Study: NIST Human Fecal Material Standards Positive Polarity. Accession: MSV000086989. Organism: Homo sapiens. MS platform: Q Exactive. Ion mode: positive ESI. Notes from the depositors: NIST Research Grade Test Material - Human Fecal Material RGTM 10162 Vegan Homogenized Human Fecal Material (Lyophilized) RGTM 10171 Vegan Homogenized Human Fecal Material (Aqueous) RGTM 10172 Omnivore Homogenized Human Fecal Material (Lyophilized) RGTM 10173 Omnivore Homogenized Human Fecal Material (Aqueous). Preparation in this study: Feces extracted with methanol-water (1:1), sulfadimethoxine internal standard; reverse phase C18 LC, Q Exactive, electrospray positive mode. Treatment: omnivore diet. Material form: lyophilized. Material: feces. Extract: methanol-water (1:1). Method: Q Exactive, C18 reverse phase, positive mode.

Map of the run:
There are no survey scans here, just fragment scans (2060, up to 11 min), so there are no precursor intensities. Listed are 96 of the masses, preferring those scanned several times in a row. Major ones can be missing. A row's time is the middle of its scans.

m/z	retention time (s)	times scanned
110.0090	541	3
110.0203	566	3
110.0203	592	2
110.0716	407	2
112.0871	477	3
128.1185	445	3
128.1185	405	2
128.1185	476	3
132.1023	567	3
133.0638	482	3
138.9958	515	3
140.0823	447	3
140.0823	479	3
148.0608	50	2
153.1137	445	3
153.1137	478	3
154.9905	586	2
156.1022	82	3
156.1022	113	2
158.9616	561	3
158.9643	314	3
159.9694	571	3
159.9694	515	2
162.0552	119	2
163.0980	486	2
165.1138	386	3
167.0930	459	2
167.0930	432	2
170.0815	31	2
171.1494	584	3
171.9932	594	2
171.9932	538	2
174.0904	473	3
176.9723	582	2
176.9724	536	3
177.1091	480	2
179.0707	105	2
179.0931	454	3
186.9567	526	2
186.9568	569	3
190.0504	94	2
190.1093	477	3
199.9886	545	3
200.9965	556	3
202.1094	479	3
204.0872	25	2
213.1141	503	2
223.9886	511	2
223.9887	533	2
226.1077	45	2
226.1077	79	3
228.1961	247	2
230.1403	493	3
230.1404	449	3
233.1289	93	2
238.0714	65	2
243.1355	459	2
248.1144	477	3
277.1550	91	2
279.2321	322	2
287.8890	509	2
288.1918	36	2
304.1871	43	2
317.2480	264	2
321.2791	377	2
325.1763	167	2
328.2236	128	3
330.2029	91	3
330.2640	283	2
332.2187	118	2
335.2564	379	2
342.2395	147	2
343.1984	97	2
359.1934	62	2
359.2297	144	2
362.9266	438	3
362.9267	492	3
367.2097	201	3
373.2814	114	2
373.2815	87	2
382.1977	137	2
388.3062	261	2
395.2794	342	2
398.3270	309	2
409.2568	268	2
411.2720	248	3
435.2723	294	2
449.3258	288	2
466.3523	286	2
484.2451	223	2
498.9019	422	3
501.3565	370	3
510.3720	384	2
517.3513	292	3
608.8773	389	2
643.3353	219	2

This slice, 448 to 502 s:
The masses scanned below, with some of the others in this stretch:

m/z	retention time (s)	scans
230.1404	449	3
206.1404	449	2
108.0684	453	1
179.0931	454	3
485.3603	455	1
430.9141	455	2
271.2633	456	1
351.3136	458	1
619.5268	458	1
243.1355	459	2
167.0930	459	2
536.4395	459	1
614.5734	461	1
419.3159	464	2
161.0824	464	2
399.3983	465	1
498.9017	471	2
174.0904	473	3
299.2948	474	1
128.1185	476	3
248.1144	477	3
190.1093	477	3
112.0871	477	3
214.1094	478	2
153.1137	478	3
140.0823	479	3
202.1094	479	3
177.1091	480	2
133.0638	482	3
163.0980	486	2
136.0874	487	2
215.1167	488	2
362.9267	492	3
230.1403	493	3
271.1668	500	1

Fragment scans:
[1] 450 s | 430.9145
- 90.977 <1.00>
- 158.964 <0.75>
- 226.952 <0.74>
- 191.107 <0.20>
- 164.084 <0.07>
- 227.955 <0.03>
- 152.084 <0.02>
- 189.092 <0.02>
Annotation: Reads as salt cluster ion. (p = 0.84)

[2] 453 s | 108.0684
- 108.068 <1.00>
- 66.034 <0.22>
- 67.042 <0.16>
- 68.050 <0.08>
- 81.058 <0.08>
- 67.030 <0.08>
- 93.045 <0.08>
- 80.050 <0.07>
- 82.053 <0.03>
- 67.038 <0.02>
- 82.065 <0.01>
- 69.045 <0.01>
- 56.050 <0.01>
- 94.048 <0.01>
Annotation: Neutral losses: HCN to 81.058. Small ions: 93.045 C5H5N2+, 80.050 C5H6N+, 68.050 C4H6N+, 67.030 C3H3N2+, 66.034 C4H4N+. No formula scored well. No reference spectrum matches.

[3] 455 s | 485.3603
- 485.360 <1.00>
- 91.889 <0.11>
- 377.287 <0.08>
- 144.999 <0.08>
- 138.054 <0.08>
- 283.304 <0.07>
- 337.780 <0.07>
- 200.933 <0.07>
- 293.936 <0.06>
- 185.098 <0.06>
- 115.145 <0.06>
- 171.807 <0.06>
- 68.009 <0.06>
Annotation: Ion formula C29H50NaO4+; adduct and structure open. This ion alone may not settle the call.

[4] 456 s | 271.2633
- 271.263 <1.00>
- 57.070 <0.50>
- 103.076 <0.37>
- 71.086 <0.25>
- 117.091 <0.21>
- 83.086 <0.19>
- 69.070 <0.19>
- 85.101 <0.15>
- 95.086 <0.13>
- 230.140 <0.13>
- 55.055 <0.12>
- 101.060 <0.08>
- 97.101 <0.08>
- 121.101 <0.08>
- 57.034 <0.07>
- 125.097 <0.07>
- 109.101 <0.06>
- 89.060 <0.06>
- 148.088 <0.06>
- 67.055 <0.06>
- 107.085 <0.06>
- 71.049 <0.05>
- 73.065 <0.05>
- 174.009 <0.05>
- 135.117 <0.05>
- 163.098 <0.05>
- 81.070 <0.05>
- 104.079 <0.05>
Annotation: Ion C17H35O2+, likely [M+H]+ of C17H34O2; structure open. (p = 0.96). Class: Fatty Acyls.
Peak formulas, by exact mass: 271.263 = C17H35O2+ (precursor) | 135.117 = C10H15+ | 125.097 = C8H13O+ | 121.101 = C9H13+ | 117.091 = C6H13O2+ (C11H22 lost) | 109.101 = C8H13+ | 107.085 = C8H11+ | 103.076 = C5H11O2+ (C12H24 lost) | 101.060 = C5H9O2+ (C12H26 lost) | 97.101 = C7H13+ (C10H22O2 lost) | 95.086 = C7H11+ | 85.101 = C6H13+ (C11H22O2 lost) | 83.086 = C6H11+ (C11H24O2 lost) | 81.070 = C6H9+ | 73.065 = C4H9O+ (C13H26O lost) | 71.086 = C5H11+ | 71.049 = C4H7O+ | 69.070 = C5H9+ | 67.055 = C5H7+ | 57.070 = C4H9+ | 57.034 = C3H5O+ | 55.055 = C4H7+
Chance of each structure for C17H34O2 [M+H]+: Methyl hexadecanoate, CCCCCCCCCCCCCCCC(=O)OC, p=37% | something else, p=63%

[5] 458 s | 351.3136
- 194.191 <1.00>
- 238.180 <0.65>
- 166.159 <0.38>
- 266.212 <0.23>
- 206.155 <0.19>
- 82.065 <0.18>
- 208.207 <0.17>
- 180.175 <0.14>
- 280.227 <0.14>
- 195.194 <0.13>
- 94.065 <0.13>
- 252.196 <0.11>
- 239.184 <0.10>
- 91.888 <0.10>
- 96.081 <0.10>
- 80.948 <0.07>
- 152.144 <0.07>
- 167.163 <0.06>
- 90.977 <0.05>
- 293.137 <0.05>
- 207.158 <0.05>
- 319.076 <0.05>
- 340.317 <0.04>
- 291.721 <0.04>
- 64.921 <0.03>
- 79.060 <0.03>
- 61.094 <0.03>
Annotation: Small ions: 166.159 C11H20N+, 152.144 C10H18N+, 96.081 C6H10N+, 94.065 C6H8N+, 82.065 C5H8N+. No formula scored well. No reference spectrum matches.

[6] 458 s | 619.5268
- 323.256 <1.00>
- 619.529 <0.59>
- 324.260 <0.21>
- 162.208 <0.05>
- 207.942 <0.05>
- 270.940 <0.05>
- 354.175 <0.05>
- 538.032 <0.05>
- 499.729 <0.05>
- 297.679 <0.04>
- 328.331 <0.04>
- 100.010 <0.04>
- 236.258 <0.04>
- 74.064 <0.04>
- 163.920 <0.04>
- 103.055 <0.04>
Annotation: [M+Na]+ of C37H72O5; a weak lead is dinonan-5-yl 10-hydroxynonadecanedioate, CCCCC(CCCC)OC(=O)CCCCCCCCC(O)CCCCCCCCC(=O)OC(CCCC)CCCC or something close to it. (p = 0.51). Class: Fatty Acyls. This ion alone may not settle the call.
Peak formulas, by exact mass: 619.529 = C37H72NaO5+ (precursor) | 323.256 = C18H36NaO3+

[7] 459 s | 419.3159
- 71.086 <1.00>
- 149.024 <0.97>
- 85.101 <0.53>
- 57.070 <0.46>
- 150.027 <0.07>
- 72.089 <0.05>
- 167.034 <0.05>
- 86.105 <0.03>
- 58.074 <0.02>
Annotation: Formula candidates: C26H43O4+, score 0.85. If right, neutral C26H42O4, [M+H]+. Under C26H43O4+: fragment formulas: 167.034 C8H7O4+, 149.024 C8H5O3+, 85.101 C6H13+, 71.086 C5H11+, 57.070 C4H9+. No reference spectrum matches.

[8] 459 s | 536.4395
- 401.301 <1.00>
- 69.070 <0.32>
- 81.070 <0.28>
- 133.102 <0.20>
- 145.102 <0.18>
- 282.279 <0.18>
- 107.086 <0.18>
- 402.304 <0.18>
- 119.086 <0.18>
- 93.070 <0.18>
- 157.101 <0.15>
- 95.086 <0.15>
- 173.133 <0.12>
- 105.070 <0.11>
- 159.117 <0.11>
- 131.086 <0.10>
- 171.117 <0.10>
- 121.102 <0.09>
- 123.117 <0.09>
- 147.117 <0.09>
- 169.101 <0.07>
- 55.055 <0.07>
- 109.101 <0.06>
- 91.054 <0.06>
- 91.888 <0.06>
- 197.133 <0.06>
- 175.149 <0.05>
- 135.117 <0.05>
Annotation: Small ions: 173.133 C13H17+, 171.117 C13H15+, 169.101 C13H13+, 159.117 C12H15+, 157.101 C12H13+, 147.117 C11H15+, 145.102 C11H13+, 135.117 C10H15+, 133.102 C10H13+, 131.086 C10H11+, 123.117 C9H15+, 121.102 C9H13+, 119.086 C9H11+, 109.101 C8H13+, 107.086 C8H11+, 105.070 C8H9+, 95.086 C7H11+, 93.070 C7H9+, 91.054 C7H7+, 81.070 C6H9+, 69.070 C5H9+, 55.055 C4H7+. No formula scored well. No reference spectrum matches.

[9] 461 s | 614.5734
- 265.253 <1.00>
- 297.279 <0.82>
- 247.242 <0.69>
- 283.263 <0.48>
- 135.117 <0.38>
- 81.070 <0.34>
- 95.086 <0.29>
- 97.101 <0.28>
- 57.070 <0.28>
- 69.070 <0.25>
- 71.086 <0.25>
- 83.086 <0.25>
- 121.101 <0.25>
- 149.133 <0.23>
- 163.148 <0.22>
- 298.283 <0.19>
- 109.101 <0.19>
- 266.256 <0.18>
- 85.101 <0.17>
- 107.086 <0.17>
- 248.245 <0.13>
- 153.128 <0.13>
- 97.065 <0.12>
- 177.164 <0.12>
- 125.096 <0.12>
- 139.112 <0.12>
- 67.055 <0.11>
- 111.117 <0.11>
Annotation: Appears at about the same time as scan 6, and together they fit one molecule, C37H72O5, as [M+Na]+ there and [M+NH4]+ here. Going by this scan only: [M+NH4]+ of C37H72O5; a weak lead is (18-methoxy-18-oxooctadecan-7-yl) 12-hydroxyoctadecanoate, CCCCCCC(O)CCCCCCCCCCC(=O)OC(CCCCCC)CCCCCCCCCCC(=O)OC or something close to it. (p = 0.52). Class: Fatty Acyls.
Peak formulas, by exact mass: 297.279 = C19H37O2+ | 283.263 = C18H35O2+ | 265.253 = C18H33O+ | 247.242 = C18H31+ | 177.164 = C13H21+ | 163.148 = C12H19+ | 153.128 = C10H17O+ | 149.133 = C11H17+ | 139.112 = C9H15O+ | 135.117 = C10H15+ | 125.096 = C8H13O+ | 121.101 = C9H13+ | 111.117 = C8H15+ | 109.101 = C8H13+ | 107.086 = C8H11+ | 97.101 = C7H13+ | 97.065 = C6H9O+ | 95.086 = C7H11+ | 85.101 = C6H13+ | 83.086 = C6H11+ | 81.070 = C6H9+ | 71.086 = C5H11+ | 69.070 = C5H9+ | 67.055 = C5H7+ | 57.070 = C4H9+
Chance of each structure for C37H72O5 [M+NH4]+: (18-methoxy-18-oxooctadecan-7-yl) 12-hydroxyoctadecanoate, CCCCCCC(O)CCCCCCCCCCC(=O)OC(CCCCCC)CCCCCCCCCCC(=O)OC, p=20% | something else, p=80%

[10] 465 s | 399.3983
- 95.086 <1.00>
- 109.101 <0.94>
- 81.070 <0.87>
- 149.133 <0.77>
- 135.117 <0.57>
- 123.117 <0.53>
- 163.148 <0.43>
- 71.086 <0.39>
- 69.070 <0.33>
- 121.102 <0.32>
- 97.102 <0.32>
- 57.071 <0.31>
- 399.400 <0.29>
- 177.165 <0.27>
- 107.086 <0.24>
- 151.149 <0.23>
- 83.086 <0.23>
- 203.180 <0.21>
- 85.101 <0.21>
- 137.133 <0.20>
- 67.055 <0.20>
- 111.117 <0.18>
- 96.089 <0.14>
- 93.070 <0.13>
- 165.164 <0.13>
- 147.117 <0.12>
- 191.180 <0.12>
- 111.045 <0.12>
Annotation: Ion formula C29H51+; adduct and structure open. (p = 0.92). Class: Steroids and steroid derivatives.
Peak formulas, by exact mass: 399.400 = C29H51+ (precursor) | 203.180 = C15H23+ (C14H28 lost) | 191.180 = C14H23+ | 177.165 = C13H21+ | 165.164 = C12H21+ | 163.148 = C12H19+ | 151.149 = C11H19+ | 149.133 = C11H17+ | 147.117 = C11H15+ | 137.133 = C10H17+ | 135.117 = C10H15+ | 123.117 = C9H15+ | 121.102 = C9H13+ | 111.117 = C8H15+ | 109.101 = C8H13+ | 107.086 = C8H11+ | 97.102 = C7H13+ | 95.086 = C7H11+ | 93.070 = C7H9+ | 85.101 = C6H13+ | 83.086 = C6H11+ | 81.070 = C6H9+ | 71.086 = C5H11+ | 69.070 = C5H9+ | 67.055 = C5H7+ | 57.071 = C4H9+

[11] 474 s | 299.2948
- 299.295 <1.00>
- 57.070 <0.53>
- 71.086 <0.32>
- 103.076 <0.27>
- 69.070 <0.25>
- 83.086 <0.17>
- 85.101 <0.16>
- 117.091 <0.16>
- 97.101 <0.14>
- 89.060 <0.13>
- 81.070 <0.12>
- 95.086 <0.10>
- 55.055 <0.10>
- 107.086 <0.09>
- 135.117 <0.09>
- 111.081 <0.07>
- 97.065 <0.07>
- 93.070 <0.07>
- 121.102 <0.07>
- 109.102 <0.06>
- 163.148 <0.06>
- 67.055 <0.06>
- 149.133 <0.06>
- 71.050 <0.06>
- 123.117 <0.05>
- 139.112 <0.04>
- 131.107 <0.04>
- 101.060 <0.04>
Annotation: Ion C19H39O2+, likely [M+H]+ of C19H38O2; structure open. (p = 0.97).
Peak formulas, by exact mass: 299.295 = C19H39O2+ (precursor) | 163.148 = C12H19+ | 149.133 = C11H17+ | 139.112 = C9H15O+ | 135.117 = C10H15+ | 131.107 = C7H15O2+ (C12H24 lost) | 123.117 = C9H15+ | 121.102 = C9H13+ | 117.091 = C6H13O2+ (C13H26 lost) | 111.081 = C7H11O+ | 109.102 = C8H13+ | 107.086 = C8H11+ | 103.076 = C5H11O2+ (C14H28 lost) | 101.060 = C5H9O2+ (C14H30 lost) | 97.101 = C7H13+ | 97.065 = C6H9O+ | 95.086 = C7H11+ | 93.070 = C7H9+ | 85.101 = C6H13+ | 83.086 = C6H11+ | 81.070 = C6H9+ | 71.086 = C5H11+ | 71.050 = C4H7O+ | 69.070 = C5H9+ | 67.055 = C5H7+ | 57.070 = C4H9+ | 55.055 = C4H7+

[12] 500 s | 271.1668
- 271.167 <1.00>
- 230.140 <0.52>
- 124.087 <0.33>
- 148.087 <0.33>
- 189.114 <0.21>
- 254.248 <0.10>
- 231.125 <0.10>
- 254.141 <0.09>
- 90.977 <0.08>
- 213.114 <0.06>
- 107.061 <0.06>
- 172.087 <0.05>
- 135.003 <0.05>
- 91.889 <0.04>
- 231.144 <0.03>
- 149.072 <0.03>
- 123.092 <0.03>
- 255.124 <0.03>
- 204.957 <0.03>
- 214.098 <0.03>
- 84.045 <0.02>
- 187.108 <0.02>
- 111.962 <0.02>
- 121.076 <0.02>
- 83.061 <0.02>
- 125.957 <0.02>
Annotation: Ion formula C14H19N6+; adduct and structure open. This ion alone may not settle the call. (p = 0.98).
Peak formulas, by exact mass: 271.167 = C14H19N6+ (precursor) | 254.141 = C14H16N5+ (NH3 lost) | 230.140 = C12H16N5+ (C2H3N lost) | 213.114 = C12H13N4+ (C2H6N2 lost) | 189.114 = C10H13N4+ (C4H6N2 lost) | 172.087 = C10H10N3+ (C4H9N3 lost) | 148.087 = C8H10N3+ (C6H9N3 lost) | 124.087 = C6H10N3+ (C8H9N3 lost) | 123.092 = C7H11N2+ (C7H8N4 lost) | 121.076 = C7H9N2+ (C7H10N4 lost) | 107.061 = C6H7N2+ (C8H12N4 lost) | 83.061 = C4H7N2+ (C10H12N4 lost)

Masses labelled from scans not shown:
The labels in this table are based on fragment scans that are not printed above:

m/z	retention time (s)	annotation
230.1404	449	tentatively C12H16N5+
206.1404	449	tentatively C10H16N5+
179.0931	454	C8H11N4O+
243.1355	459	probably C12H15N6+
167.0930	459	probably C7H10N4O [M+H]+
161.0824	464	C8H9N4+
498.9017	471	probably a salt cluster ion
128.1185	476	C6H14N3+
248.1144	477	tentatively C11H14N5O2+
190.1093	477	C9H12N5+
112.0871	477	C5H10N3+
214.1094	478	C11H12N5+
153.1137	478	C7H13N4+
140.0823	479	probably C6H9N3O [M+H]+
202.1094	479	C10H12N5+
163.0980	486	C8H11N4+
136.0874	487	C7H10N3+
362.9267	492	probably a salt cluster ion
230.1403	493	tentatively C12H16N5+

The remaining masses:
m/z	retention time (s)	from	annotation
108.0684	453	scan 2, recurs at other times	not assigned (perhaps background, or a peak's tail)
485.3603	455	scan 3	probably C29H50NaO4+
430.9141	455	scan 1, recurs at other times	probably a salt cluster ion (perhaps background, or a peak's tail)
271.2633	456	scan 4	probably C17H34O2 [M+H]+
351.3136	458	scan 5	not assigned
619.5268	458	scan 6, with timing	tentatively dinonan-5-yl 10-hydroxynonadecanedioate or an isomer, C37H72O5 [M+Na]+, usually a lab contaminant, though it may just be [M+Na]+ of the molecule that gives 614.5734 (C37H72O5)
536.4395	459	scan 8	not assigned
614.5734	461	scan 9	tentatively (18-methoxy-18-oxooctadecan-7-yl) 12-hydroxyoctadecanoate or an isomer, C37H72O5 [M+NH4]+
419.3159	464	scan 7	not assigned
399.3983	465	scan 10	C29H51+
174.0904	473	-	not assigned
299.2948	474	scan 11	probably C19H38O2 [M+H]+
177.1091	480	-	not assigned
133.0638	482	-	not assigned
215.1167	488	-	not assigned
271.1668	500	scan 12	probably C14H19N6+